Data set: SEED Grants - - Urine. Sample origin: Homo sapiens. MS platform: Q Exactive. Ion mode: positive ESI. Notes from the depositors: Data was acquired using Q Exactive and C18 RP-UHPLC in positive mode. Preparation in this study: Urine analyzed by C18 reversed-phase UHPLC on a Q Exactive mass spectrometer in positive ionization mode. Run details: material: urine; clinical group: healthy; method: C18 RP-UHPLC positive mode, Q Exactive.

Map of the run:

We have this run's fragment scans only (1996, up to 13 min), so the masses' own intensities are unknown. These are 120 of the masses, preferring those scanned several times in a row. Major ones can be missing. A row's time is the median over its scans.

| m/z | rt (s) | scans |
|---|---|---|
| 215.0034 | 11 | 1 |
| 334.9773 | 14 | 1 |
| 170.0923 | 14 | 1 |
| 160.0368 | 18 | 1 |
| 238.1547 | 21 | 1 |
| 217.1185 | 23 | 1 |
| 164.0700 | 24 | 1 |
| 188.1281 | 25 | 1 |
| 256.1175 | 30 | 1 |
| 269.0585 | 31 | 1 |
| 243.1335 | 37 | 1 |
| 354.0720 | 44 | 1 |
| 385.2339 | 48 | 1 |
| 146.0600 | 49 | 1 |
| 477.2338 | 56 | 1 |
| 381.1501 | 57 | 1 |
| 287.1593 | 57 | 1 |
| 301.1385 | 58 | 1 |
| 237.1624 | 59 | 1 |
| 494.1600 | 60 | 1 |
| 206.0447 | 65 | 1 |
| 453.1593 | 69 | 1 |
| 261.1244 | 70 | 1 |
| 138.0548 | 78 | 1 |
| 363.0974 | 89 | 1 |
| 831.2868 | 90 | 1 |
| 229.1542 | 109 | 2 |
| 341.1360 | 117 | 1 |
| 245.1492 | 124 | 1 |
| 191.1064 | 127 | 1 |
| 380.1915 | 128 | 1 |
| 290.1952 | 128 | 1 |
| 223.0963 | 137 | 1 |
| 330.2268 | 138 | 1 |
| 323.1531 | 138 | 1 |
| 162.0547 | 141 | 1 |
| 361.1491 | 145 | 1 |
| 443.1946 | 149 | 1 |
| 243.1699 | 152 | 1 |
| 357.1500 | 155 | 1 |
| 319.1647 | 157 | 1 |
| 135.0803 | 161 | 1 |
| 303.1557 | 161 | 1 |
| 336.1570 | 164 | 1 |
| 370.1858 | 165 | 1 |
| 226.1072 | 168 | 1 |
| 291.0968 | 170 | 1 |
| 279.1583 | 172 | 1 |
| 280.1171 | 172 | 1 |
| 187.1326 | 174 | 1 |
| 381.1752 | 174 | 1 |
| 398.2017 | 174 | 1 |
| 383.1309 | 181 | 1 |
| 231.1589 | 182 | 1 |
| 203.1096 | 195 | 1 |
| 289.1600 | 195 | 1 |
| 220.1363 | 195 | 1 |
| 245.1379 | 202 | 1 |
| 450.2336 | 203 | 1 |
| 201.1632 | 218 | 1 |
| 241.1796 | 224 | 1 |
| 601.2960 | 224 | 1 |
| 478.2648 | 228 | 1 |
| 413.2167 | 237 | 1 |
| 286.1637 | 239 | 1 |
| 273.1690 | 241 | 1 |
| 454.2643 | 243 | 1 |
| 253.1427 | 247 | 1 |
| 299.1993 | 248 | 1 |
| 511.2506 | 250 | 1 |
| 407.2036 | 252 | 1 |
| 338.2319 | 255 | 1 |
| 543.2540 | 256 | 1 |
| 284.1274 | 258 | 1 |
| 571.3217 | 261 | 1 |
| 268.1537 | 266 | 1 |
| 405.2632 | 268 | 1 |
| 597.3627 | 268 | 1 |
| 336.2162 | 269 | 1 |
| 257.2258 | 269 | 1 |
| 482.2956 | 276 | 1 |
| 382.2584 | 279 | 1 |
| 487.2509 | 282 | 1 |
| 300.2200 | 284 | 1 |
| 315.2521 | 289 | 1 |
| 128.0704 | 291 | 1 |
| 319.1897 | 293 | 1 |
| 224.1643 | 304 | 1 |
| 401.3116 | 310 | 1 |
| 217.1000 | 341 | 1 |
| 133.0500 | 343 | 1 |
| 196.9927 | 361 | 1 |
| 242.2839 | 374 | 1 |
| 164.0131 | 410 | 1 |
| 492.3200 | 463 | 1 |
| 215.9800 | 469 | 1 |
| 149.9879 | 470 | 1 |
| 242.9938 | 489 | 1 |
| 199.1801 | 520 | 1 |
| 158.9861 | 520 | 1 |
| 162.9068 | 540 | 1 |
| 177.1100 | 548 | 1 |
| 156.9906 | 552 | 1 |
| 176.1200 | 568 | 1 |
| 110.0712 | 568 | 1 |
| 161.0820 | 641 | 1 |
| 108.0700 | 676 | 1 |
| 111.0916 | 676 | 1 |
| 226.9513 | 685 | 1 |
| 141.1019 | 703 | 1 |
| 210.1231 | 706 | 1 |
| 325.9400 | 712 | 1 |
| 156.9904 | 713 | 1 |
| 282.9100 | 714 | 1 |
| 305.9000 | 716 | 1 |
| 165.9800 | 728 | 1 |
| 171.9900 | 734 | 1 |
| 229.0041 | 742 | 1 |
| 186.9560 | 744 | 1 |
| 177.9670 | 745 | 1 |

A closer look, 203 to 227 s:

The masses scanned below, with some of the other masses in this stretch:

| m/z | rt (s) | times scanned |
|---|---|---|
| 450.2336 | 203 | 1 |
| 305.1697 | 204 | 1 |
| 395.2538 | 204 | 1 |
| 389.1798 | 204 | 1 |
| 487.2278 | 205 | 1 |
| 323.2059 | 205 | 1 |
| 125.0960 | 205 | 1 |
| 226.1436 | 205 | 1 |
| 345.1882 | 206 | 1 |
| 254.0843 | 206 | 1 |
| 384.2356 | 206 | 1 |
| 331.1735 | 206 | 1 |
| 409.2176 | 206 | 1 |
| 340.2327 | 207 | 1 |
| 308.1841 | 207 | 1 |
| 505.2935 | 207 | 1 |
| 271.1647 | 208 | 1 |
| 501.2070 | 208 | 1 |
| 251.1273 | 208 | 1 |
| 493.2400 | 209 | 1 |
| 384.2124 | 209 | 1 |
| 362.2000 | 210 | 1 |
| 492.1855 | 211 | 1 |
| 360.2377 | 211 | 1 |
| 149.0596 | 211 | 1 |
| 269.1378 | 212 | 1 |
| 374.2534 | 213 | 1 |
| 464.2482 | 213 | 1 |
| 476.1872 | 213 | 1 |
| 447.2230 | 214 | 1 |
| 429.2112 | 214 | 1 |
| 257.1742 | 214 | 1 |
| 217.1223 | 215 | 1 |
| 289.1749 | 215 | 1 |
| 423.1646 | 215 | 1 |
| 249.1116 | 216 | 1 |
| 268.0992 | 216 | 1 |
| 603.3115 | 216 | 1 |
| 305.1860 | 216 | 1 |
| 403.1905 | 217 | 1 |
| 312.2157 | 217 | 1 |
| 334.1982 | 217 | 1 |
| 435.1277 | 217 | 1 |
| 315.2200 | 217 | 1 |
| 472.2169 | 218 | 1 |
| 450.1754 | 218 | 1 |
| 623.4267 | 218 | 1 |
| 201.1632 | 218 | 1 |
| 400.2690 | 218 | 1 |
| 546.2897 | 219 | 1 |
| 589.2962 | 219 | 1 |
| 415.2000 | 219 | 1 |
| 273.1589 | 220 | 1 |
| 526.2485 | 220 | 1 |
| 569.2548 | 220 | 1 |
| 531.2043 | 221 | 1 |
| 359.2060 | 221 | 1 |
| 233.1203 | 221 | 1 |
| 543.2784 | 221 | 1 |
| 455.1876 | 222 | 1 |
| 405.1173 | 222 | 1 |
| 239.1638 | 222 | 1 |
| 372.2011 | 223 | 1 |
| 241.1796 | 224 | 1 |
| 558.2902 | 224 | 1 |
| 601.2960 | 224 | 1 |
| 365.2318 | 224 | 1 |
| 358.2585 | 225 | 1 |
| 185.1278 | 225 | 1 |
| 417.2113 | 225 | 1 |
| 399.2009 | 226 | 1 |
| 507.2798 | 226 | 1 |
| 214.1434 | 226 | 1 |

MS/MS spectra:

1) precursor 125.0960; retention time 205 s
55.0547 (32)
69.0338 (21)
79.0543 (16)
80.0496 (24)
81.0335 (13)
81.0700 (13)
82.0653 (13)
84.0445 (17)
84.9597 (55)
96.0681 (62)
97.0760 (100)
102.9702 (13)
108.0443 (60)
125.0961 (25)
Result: Composition C8H13O+; not identified further.

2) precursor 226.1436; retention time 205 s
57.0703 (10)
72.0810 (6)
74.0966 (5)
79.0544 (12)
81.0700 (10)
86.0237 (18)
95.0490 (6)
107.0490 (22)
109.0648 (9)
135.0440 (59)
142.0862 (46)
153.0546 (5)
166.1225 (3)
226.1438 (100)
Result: Composition C12H20NO3+; not identified further. Confidence 0.99.
Peak assignments: 57.0703 C4H9+ | 72.0810 C4H10N+ | 74.0966 C4H12N+ | 79.0544 C6H7+ | 81.0700 C6H9+ | 86.0237 C3H4NO2+ | 95.0490 C6H7O+ | 107.0490 C7H7O+ | 109.0648 C7H9O+ | 142.0862 C7H12NO2+ (loss of C5H8O) | 153.0546 C8H9O3+ (loss of C4H11N) | 166.1225 C10H16NO+ (loss of C2H4O2) | 226.1438 C12H20NO3+ (precursor)

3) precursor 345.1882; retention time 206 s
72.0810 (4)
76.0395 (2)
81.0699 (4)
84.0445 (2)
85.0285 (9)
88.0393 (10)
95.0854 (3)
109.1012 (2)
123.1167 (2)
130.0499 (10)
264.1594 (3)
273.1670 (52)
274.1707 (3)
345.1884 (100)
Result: C15H30NaO7+; most likely C15H30O7 as [M+Na]+. No structure assigned. Confidence 0.92. Class: Organooxygen compounds. Another ion of the same compound would help confirm this.
Peak assignments: 81.0699 C6H9+ | 85.0285 C4H5O2+ | 95.0854 C7H11+ | 109.1012 C8H13+ | 123.1167 C9H15+ | 273.1670 C12H26NaO5+ (loss of C3H4O2) | 345.1884 C15H30NaO7+ (precursor)

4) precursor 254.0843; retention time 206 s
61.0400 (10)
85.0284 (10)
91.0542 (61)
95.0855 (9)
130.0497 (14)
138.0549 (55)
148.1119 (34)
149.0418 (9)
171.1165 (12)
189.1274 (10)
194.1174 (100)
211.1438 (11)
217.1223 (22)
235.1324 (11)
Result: Tentatively Benzylmercapturic acid, CC(=O)NC(CSCc1ccccc1)C(=O)O (C12H15NO3S, [M+H]+). Confidence 0.58.
Peak assignments: 85.0284 C4H5O2+ | 91.0542 C7H7+ | 95.0855 C7H11+ | 130.0497 C5H8NO3+ | 138.0549 C7H8NO2+ | 148.1119 C10H14N+ | 149.0418 C9H9S+ | 194.1174 C11H16NO2+ (loss of COS)
Candidates for C12H15NO3S [M+H]+, with the chance of each: Benzylmercapturic acid, CC(=O)NC(CSCc1ccccc1)C(=O)O (0.58) | other (0.42)

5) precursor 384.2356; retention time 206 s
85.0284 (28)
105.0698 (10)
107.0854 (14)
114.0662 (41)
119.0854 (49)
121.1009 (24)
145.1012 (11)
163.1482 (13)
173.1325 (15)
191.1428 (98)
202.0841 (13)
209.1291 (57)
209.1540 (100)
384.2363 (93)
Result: C18H35NNaO6+; most likely C18H35NO6 as [M+Na]+. No structure assigned. Another ion of the same compound would help confirm this. Confidence 0.92.
Peak assignments: 85.0284 C4H5O2+ | 105.0698 C8H9+ | 107.0854 C8H11+ | 119.0854 C9H11+ | 121.1009 C9H13+ | 145.1012 C11H13+ | 163.1482 C12H19+ | 173.1325 C13H17+ | 191.1428 C13H19O+ | 209.1540 C13H21O2+ | 384.2363 C18H35NNaO6+ (precursor)

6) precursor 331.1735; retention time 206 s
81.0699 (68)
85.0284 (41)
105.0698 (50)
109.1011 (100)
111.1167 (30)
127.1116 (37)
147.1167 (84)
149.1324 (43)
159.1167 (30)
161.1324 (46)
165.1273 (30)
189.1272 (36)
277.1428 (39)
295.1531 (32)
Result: Ion formula probably C16H27O7+. Another ion of the same compound would help confirm this. Confidence 0.66.
Peak assignments: 81.0699 C6H9+ | 85.0284 C4H5O2+ | 105.0698 C8H9+ | 109.1011 C8H13+ | 111.1167 C8H15+ | 127.1116 C8H15O+ | 147.1167 C11H15+ | 149.1324 C11H17+ | 159.1167 C12H15+ | 161.1324 C12H17+ | 165.1273 C11H17O+ | 189.1272 C13H17O+ | 277.1428 C16H21O4+ (loss of 3 H2O) | 295.1531 C16H23O5+ (loss of 2 H2O)

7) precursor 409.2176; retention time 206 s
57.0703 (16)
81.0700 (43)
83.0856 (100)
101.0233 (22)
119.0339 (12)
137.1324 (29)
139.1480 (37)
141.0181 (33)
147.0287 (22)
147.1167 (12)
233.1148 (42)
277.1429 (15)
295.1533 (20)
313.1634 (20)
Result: By mass alone: 147.1167 C11H15+, 139.1480 C10H19+, 137.1324 C10H17+, 101.0233 C4H5O3+, 83.0856 C6H11+, 81.0700 C6H9+, 57.0703 C4H9+.

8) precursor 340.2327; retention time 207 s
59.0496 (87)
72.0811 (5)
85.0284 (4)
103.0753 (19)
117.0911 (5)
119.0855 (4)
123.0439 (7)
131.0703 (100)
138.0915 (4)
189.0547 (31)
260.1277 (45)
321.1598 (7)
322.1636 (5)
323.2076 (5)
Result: Appears at about the same time as scan 3, and together they fit one molecule, C15H30O7, as [M+Na]+ there and [M+NH4]+ here. The ion is then C15H34NO7+.
Peak assignments: 59.0496 C3H7O+ | 85.0284 C4H5O2+ | 103.0753 C5H11O2+ | 117.0911 C6H13O2+ | 119.0855 C9H11+ | 123.0439 C7H7O2+ | 131.0703 C6H11O3+ | 323.2076 C15H31O7+ (loss of NH3)
Candidates for C15H30O7 [M+NH4]+, with the chance of each: CC(O)COC(C)COC(C)COC(C)COC(C)C(=O)O (in silico) (0.13) | other (0.87)

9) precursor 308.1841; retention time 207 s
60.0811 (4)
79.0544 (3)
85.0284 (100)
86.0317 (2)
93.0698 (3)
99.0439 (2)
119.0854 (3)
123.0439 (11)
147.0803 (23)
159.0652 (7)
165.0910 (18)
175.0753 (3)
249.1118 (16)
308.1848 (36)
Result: Composition C17H26NO4+; not identified further. Confidence 1.00.
Peak assignments: 60.0811 C3H10N+ | 85.0284 C4H5O2+ | 123.0439 C7H7O2+ | 147.0803 C10H11O+ | 159.0652 C7H11O4+ | 165.0910 C10H13O2+ | 249.1118 C14H17O4+ (loss of C3H9N) | 308.1848 C17H26NO4+ (precursor)

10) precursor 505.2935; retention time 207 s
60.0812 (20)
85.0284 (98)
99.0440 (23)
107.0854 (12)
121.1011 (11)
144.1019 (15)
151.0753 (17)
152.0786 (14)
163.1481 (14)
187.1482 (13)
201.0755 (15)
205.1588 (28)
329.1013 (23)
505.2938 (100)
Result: Ranked ion formulas (unconfirmed): C24H45N2O7S+, score 0.16. By mass alone: 163.1481 C12H19+, 144.1019 C7H14NO2+, 121.1011 C9H13+, 107.0854 C8H11+, 99.0440 C5H7O2+, 85.0284 C4H5O2+, 60.0812 C3H10N+.

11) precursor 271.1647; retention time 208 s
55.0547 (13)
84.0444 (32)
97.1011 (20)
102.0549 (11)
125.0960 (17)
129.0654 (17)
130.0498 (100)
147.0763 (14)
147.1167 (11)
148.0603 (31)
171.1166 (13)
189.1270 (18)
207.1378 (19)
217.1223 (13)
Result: C13H23N2O4+; most likely C13H22N2O4 as [M+H]+. No structure assigned. Confidence 0.86.
Peak assignments: 55.0547 C4H7+ | 84.0444 C4H6NO+ | 97.1011 C7H13+ | 102.0549 C4H8NO2+ | 125.0960 C8H13O+ | 129.0654 C5H9N2O2+ | 130.0498 C5H8NO3+ | 147.0763 C5H11N2O3+ | 147.1167 C11H15+ | 148.0603 C5H10NO4+

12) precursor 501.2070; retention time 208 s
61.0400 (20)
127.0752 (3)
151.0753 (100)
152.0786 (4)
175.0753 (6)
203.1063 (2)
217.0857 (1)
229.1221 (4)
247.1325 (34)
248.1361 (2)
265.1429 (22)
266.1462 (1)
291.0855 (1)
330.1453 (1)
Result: Ranked ion formulas (unconfirmed): C22H33N2O11+, score 0.47.

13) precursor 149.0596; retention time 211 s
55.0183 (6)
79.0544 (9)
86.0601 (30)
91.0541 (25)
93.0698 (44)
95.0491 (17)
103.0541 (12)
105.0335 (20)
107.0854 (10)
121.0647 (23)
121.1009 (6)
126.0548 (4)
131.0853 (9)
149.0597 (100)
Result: Composition C9H9O2+; not identified further. Confidence 0.99.
Peak assignments: 55.0183 C3H3O+ (loss of C6H6O) | 79.0544 C6H7+ (loss of C3H2O2) | 91.0541 C7H7+ (loss of C2H2O2) | 93.0698 C7H9+ (loss of C2O2) | 95.0491 C6H7O+ (loss of C3H2O) | 103.0541 C8H7+ (loss of CH2O2) | 105.0335 C7H5O+ (loss of C2H4O) | 121.0647 C8H9O+ (loss of CO) | 149.0597 C9H9O2+ (precursor)

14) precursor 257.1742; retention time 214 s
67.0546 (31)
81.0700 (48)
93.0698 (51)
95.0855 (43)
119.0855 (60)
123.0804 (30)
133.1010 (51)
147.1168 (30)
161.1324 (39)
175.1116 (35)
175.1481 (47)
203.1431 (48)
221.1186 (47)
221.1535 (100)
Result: Composition C14H25O4+; not identified further. Confidence 1.00.
Peak assignments: 67.0546 C5H7+ | 81.0700 C6H9+ | 93.0698 C7H9+ | 95.0855 C7H11+ | 119.0855 C9H11+ | 123.0804 C8H11O+ | 133.1010 C10H13+ | 147.1168 C11H15+ | 161.1324 C12H17+ | 175.1116 C12H15O+ | 175.1481 C13H19+ | 203.1431 C14H19O+ (loss of 3 H2O) | 221.1535 C14H21O2+ (loss of 2 H2O)

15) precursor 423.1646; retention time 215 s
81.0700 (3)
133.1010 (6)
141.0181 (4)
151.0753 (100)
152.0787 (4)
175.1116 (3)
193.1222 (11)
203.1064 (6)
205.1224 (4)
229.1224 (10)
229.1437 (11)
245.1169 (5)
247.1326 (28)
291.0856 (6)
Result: Composition C21H27O9+; not identified further. Confidence 0.98.
Peak assignments: 133.1010 C10H13+ | 151.0753 C9H11O2+ | 193.1222 C12H17O2+ | 203.1064 C13H15O2+ | 205.1224 C13H17O2+ | 229.1224 C15H17O2+ | 229.1437 C12H21O4+ | 245.1169 C15H17O3+ | 247.1326 C15H19O3+ | 291.0856 C15H15O6+

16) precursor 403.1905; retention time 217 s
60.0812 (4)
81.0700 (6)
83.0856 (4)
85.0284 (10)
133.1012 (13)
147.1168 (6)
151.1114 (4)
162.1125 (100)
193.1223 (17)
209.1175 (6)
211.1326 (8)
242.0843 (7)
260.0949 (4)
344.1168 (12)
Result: Ranked ion formulas (unconfirmed): C18H31N2O6S+, score 0.10. Losses from the precursor: C3H9N to 344.1168. By mass alone: 162.1125 C7H16NO3+, 147.1168 C11H15+, 133.1012 C10H13+, 85.0284 C4H5O2+, 81.0700 C6H9+.

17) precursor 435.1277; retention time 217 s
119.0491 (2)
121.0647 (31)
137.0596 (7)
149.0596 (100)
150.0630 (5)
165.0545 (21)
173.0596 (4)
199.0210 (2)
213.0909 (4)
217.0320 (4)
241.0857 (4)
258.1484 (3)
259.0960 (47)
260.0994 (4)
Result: C21H23O10+; most likely C21H22O10 as [M+H]+. No structure assigned. Confidence 0.96.
Peak assignments: 121.0647 C8H9O+ | 137.0596 C8H9O2+ | 149.0596 C9H9O2+ | 165.0545 C9H9O3+ | 173.0596 C11H9O2+ | 213.0909 C14H13O2+ | 241.0857 C15H13O3+ | 259.0960 C15H15O4+
Candidates for C21H22O10 [M+H]+, with the chance of each: CC(C(=O)c1ccc(OC2OC(C(=O)O)C(O)C(O)C2O)cc1O)c1ccc(O)cc1 (0.23) | other (0.77)

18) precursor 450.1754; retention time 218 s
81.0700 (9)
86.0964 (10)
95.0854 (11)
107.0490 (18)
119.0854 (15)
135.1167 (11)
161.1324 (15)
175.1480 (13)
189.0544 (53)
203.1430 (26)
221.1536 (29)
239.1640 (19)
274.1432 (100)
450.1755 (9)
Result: C22H28NO9+; most likely C22H27NO9 as [M+H]+. No structure assigned. Confidence 0.95.
Peak assignments: 81.0700 C6H9+ | 86.0964 C5H12N+ | 95.0854 C7H11+ | 107.0490 C7H7O+ | 119.0854 C9H11+ | 135.1167 C10H15+ | 161.1324 C12H17+ | 175.1480 C13H19+ | 189.0544 C11H9O3+ | 203.1430 C14H19O+ | 221.1536 C14H21O2+ | 239.1640 C14H23O3+ | 274.1432 C16H20NO3+ | 450.1755 C22H28NO9+ (precursor)
Candidates for C22H27NO9 [M+H]+, with the chance of each: O=C(O)C1OC(Oc2cc(C=CC=CC(=O)N3CCCCC3)ccc2O)C(O)C(O)C1O (0.19) | O=C(O)C1OC(Oc2ccc(C=CC=CC(=O)N3CCCCC3)cc2O)C(O)C(O)C1O (in silico) (0.07) | other (0.74)

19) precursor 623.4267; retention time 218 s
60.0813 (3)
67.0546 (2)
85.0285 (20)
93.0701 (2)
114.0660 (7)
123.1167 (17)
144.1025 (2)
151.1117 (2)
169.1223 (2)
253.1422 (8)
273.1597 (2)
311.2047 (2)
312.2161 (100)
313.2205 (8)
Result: Composition C34H59N2O8+; not identified further. Confidence 0.95.
Peak assignments: 85.0285 C4H5O2+ | 123.1167 C9H15+ | 253.1422 C14H21O4+ | 312.2161 C17H30NO4+

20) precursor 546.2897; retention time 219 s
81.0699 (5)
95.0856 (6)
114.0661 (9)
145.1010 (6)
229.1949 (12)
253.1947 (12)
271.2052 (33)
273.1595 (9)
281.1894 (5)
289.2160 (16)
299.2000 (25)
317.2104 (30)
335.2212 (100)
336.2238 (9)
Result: C26H44NO11+; most likely C26H40O11 as [M+NH4]+. No structure assigned. Confidence 0.98.
Peak assignments: 81.0699 C6H9+ | 95.0856 C7H11+ | 145.1010 C11H13+ | 229.1949 C17H25+ | 253.1947 C19H25+ | 271.2052 C19H27O+ | 281.1894 C20H25O+ | 289.2160 C19H29O2+ | 299.2000 C20H27O2+ | 317.2104 C20H29O3+ | 335.2212 C20H31O4+

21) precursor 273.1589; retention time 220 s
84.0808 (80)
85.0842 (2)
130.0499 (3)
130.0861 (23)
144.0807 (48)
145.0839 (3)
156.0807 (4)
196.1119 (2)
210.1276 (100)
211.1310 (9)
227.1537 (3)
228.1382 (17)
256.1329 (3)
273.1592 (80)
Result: C16H21N2O2+; most likely C16H20N2O2 as [M+H]+. No structure assigned. Confidence 0.95.
Peak assignments: 84.0808 C5H10N+ | 130.0861 C6H12NO2+ | 144.0807 C10H10N+ | 210.1276 C15H16N+ (loss of CH5NO2) | 228.1382 C15H18NO+ (loss of CH3NO) | 273.1592 C16H21N2O2+ (precursor)

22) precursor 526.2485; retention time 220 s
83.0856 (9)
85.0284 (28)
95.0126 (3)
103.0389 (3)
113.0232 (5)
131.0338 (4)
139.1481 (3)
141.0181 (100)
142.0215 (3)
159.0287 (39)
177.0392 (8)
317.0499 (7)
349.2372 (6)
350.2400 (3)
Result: C22H40NO13+; most likely C22H36O13 as [M+NH4]+. No structure assigned. Confidence 0.95.
Peak assignments: 83.0856 C6H11+ | 85.0284 C4H5O2+ | 113.0232 C5H5O3+ | 141.0181 C6H5O4+ | 159.0287 C6H7O5+ | 177.0392 C6H9O6+ | 349.2372 C21H33O4+

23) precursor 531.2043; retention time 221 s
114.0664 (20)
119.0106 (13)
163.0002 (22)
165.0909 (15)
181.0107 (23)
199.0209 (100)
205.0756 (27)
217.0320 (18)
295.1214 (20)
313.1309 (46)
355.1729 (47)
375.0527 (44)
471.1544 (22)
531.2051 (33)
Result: Elutes with scan 22, and the two masses fit one molecule, C22H36O13, as [M+NH4]+ there and [M+Na]+ here. So this ion is probably C22H36NaO13+.
Peak assignments: 119.0106 C5H4NaO2+ | 163.0002 C6H4NaO4+ | 165.0909 C10H13O2+ | 181.0107 C6H6NaO5+ | 199.0209 C6H8NaO6+ | 217.0320 C6H10NaO7+ | 355.1729 C16H28NaO7+ | 375.0527 C12H16NaO12+ | 531.2051 C22H36NaO13+ (precursor)

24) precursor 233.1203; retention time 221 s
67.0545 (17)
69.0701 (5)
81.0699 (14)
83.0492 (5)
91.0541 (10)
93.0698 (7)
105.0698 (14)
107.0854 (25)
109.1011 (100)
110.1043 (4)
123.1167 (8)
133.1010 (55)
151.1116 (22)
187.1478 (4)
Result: The ion is best explained as C11H21O3S+.
Peak assignments: 67.0545 C5H7+ | 69.0701 C5H9+ | 81.0699 C6H9+ | 83.0492 C5H7O+ | 91.0541 C7H7+ | 93.0698 C7H9+ | 105.0698 C8H9+ | 107.0854 C8H11+ | 109.1011 C8H13+ | 123.1167 C9H15+ | 133.1010 C10H13+ | 151.1116 C10H15O+

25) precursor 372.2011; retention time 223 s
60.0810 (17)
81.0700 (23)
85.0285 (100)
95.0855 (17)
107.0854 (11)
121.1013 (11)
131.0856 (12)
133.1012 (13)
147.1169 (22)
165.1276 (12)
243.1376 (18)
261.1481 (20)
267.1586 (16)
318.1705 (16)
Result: Composition C18H30NO7+; not identified further. Confidence 0.99.
Peak assignments: 60.0810 C3H10N+ | 81.0700 C6H9+ | 85.0285 C4H5O2+ | 95.0855 C7H11+ | 107.0854 C8H11+ | 121.1013 C9H13+ | 131.0856 C10H11+ | 133.1012 C10H13+ | 147.1169 C11H15+ | 165.1276 C11H17O+ | 243.1376 C16H19O2+ | 261.1481 C16H21O3+ | 267.1586 C15H23O4+ | 318.1705 C18H24NO4+ (loss of 3 H2O)

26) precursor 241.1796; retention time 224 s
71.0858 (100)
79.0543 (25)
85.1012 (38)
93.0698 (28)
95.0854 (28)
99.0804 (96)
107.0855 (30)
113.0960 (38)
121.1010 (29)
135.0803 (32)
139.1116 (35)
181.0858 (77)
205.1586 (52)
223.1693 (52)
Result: A weak lead: FA 14:2;O, C14H24O3, [M+H]+. Confidence 0.57.
Peak assignments: 71.0858 C5H11+ | 79.0543 C6H7+ | 85.1012 C6H13+ | 93.0698 C7H9+ | 95.0854 C7H11+ | 99.0804 C6H11O+ | 107.0855 C8H11+ | 113.0960 C7H13O+ | 121.1010 C9H13+ | 139.1116 C9H15O+ | 205.1586 C14H21O+ (loss of 2 H2O) | 223.1693 C14H23O2+ (loss of H2O)

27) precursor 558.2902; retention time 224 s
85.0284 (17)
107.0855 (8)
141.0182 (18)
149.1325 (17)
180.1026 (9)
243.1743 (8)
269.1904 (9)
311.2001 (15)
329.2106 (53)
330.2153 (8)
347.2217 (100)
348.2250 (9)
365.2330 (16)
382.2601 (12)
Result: [M+NH4]+ of C27H40O11; a weak lead is CC12CCC(OC3OC(C(=O)O)C(O)C(O)C3O)CC1CCC1C2C(=O)CC2(C)C1CCC2(O)C(=O)CO or something close to it. Confidence 0.51.
Peak assignments: 85.0284 C4H5O2+ | 107.0855 C8H11+ | 141.0182 C6H5O4+ | 149.1325 C11H17+ | 180.1026 C10H14NO2+ | 243.1743 C17H23O+ | 269.1904 C19H25O+ | 329.2106 C21H29O3+ | 347.2217 C21H31O4+ | 365.2330 C21H33O5+ | 382.2601 C21H36NO5+
Candidates for C27H40O11 [M+NH4]+, with the chance of each: CC12CCC(OC3OC(C(=O)O)C(O)C(O)C3O)CC1CCC1C2C(=O)CC2(C)C1CCC2(O)C(=O)CO (0.27) | CC12CCC(O)CC1CCC1C2C(=O)CC2(C)C1CCC2(O)C(=O)COC1OC(C(=O)O)C(O)C(O)C1O (0.08) | Tetrahydroaldosterone-3-glucuronide, CC12CCC(OC3OC(C(=O)O)C(O)C(O)C3O)CC1CCC1C2C2CC3(C(O)O2)C(C(=O)CO)CCC13 (0.05) | other (0.60)

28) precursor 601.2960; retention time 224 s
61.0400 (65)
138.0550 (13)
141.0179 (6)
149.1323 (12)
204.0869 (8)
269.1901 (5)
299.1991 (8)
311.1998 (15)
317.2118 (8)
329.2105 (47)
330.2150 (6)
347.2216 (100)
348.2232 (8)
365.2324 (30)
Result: Ranked ion formulas (unconfirmed): C28H45N2O12+, score 0.23. By mass alone: 149.1323 C11H17+, 138.0550 C7H8NO2+.

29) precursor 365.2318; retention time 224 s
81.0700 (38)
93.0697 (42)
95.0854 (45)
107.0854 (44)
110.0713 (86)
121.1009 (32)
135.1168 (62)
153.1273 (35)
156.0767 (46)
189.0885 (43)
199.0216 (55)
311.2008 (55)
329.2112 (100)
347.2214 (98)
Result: Tentatively Tetrahydrocortisone, CC12CCC(O)CC1CCC1C2C(=O)CC2(C)C1CCC2(O)C(=O)CO (C21H32O5, [M+H]+). Confidence 0.65.
Peak assignments: 81.0700 C6H9+ | 93.0697 C7H9+ | 95.0854 C7H11+ | 107.0854 C8H11+ | 121.1009 C9H13+ | 135.1168 C10H15+ | 153.1273 C10H17O+ | 311.2008 C21H27O2+ (loss of 3 H2O) | 329.2112 C21H29O3+ (loss of 2 H2O) | 347.2214 C21H31O4+ (loss of H2O)
Candidates for C21H32O5 [M+H]+, with the chance of each: Tetrahydrocortisone, CC12CCC(O)CC1CCC1C2C(=O)CC2(C)C1CCC2(O)C(=O)CO (0.65) | 18-Hydroxy-11-dehydrotetrahydrocorticosterone, CC12CCC(O)CC1CCC1C2C(=O)CC2(CO)C(C(=O)CO)CCC12 (0.21) | CC12C(=CC(=O)CC1O)CCC1C2CCC2(C)C1CCC2(O)C(O)CO (0.04) | other (0.10)

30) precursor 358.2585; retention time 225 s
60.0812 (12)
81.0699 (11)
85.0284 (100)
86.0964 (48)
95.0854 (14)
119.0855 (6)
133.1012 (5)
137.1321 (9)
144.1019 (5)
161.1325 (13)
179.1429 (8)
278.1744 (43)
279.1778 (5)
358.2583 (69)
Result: [M+H]+ of CAR 12:1;O, C19H35NO5 (rule-based lipid annotation). The places of the oxygens and of any double bond are not determined.
Peak assignments: 60.0812 C3H10N+ | 81.0699 C6H9+ | 85.0284 C4H5O2+ | 86.0964 C5H12N+ | 95.0854 C7H11+ | 119.0855 C9H11+ | 133.1012 C10H13+ | 137.1321 C10H17+ | 144.1019 C7H14NO2+ | 161.1325 C12H17+ | 179.1429 C12H19O+ | 278.1744 C16H24NO3+ | 358.2583 C19H36NO5+ (precursor)

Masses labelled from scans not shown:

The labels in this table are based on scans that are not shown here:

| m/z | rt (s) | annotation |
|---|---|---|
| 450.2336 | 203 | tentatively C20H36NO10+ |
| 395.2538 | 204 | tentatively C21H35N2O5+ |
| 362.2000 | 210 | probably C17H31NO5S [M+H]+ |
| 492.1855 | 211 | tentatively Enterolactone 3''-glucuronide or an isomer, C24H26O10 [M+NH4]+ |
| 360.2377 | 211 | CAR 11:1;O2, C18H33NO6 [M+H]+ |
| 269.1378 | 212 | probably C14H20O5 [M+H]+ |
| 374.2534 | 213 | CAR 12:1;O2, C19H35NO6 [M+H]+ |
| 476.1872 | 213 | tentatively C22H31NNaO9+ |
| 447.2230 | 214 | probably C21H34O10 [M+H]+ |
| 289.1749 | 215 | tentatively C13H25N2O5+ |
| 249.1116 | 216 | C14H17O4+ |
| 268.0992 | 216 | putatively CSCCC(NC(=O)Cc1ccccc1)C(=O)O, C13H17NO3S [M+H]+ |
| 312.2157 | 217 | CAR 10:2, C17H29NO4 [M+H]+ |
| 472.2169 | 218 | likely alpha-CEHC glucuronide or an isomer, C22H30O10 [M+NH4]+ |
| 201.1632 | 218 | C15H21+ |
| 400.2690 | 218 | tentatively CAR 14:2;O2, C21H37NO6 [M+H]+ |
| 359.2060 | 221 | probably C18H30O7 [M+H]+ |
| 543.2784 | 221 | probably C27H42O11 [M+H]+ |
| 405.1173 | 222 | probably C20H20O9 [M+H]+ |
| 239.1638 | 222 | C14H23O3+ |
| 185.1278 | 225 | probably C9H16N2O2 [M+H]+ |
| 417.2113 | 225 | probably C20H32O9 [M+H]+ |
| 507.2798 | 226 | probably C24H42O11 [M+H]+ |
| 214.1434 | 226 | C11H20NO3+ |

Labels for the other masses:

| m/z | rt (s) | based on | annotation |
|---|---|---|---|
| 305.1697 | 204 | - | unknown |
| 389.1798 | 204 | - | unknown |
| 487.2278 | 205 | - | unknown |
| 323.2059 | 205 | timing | probably [M+H]+ of the molecule that gives 340.2327 (C15H30O7) |
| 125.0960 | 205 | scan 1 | probably C8H13O+ |
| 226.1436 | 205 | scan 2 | C12H20NO3+ |
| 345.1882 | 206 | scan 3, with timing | probably [M+Na]+ of the molecule that gives 340.2327 (C15H30O7) |
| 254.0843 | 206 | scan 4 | tentatively Benzylmercapturic acid, C12H15NO3S [M+H]+ |
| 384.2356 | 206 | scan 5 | probably C18H35NO6 [M+Na]+ |
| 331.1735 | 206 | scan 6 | tentatively C16H27O7+ |
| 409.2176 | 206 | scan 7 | unknown |
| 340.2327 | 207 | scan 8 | probably C15H30O7 [M+NH4]+ |
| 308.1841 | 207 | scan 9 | C17H26NO4+ |
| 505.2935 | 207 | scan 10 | unknown |
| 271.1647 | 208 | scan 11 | probably C13H22N2O4 [M+H]+ |
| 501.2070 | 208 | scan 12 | unknown |
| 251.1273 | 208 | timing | probably [M+H-H2O]+ of the molecule that gives 269.1378 (C14H20O5) |
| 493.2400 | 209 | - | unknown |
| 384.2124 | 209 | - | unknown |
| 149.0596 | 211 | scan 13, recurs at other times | C9H9O2+ (perhaps background, or a peak's tail) |
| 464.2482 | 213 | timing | probably [M+NH4]+ of the molecule that gives 447.2230 (C21H34O10) |
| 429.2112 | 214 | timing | probably [M+H-H2O]+ of the molecule that gives 447.2230 (C21H34O10) |
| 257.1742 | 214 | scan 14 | C14H25O4+ |
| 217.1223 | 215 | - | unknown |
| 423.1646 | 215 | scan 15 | C21H27O9+ |
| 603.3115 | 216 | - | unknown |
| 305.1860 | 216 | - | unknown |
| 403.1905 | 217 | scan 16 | unknown |
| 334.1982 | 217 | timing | probably [M+Na]+ of the molecule that gives 312.2157 (CAR 10:2) |
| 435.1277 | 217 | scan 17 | probably C21H22O10 [M+H]+ |
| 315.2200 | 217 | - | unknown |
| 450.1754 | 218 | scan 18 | probably C22H27NO9 [M+H]+ |
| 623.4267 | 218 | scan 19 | C34H59N2O8+ |
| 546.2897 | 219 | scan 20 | probably C26H40O11 [M+NH4]+ |
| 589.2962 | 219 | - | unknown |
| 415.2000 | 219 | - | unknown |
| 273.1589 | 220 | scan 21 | probably C16H20N2O2 [M+H]+ |
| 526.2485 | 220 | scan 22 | probably C22H36O13 [M+NH4]+ |
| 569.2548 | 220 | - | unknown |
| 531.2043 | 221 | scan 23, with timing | probably [M+Na]+ of the molecule that gives 526.2485 (C22H36O13) |
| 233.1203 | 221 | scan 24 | C11H21O3S+ |
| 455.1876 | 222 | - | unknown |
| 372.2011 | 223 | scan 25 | C18H30NO7+ |
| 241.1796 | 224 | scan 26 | tentatively FA 14:2;O, C14H24O3 [M+H]+ |
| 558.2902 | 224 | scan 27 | tentatively CC12CCC(OC3OC(C(=O)O)C(O)C(O)C3O)CC1CCC1C2C(=O)CC2(C)C1CCC2(O)C(=O)CO or an isomer, C27H40O11 [M+NH4]+ |
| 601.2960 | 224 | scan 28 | unknown |
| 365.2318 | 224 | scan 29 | tentatively Tetrahydrocortisone, C21H32O5 [M+H]+ |
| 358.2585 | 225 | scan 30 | CAR 12:1;O, C19H35NO5 [M+H]+ |
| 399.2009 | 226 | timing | probably [M+H-H2O]+ of the molecule that gives 417.2113 (C20H32O9) |

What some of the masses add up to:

- At 207 s, 3 masses probably come from one molecule, C15H30O7: 340.2327 [M+NH4]+, 323.2059 [M+H]+ and 345.1882 [M+Na]+.
- At 212 s, 2 masses probably come from one molecule, C14H20O5: 269.1378 [M+H]+ and 251.1273 [M+H-H2O]+.
- At 214 s, 3 masses probably come from one molecule, C21H34O10: 447.2230 [M+H]+, 464.2482 [M+NH4]+ and 429.2112 [M+H-H2O]+.
- At 217 s, 2 masses probably come from one molecule, CAR 10:2 (C17H29NO4): 312.2157 [M+H]+ and 334.1982 [M+Na]+.
- At 220 s, 2 masses probably come from one molecule, C22H36O13: 526.2485 [M+NH4]+ and 531.2043 [M+Na]+.
- At 225 s, 2 masses probably come from one molecule, C20H32O9: 417.2113 [M+H]+ and 399.2009 [M+H-H2O]+.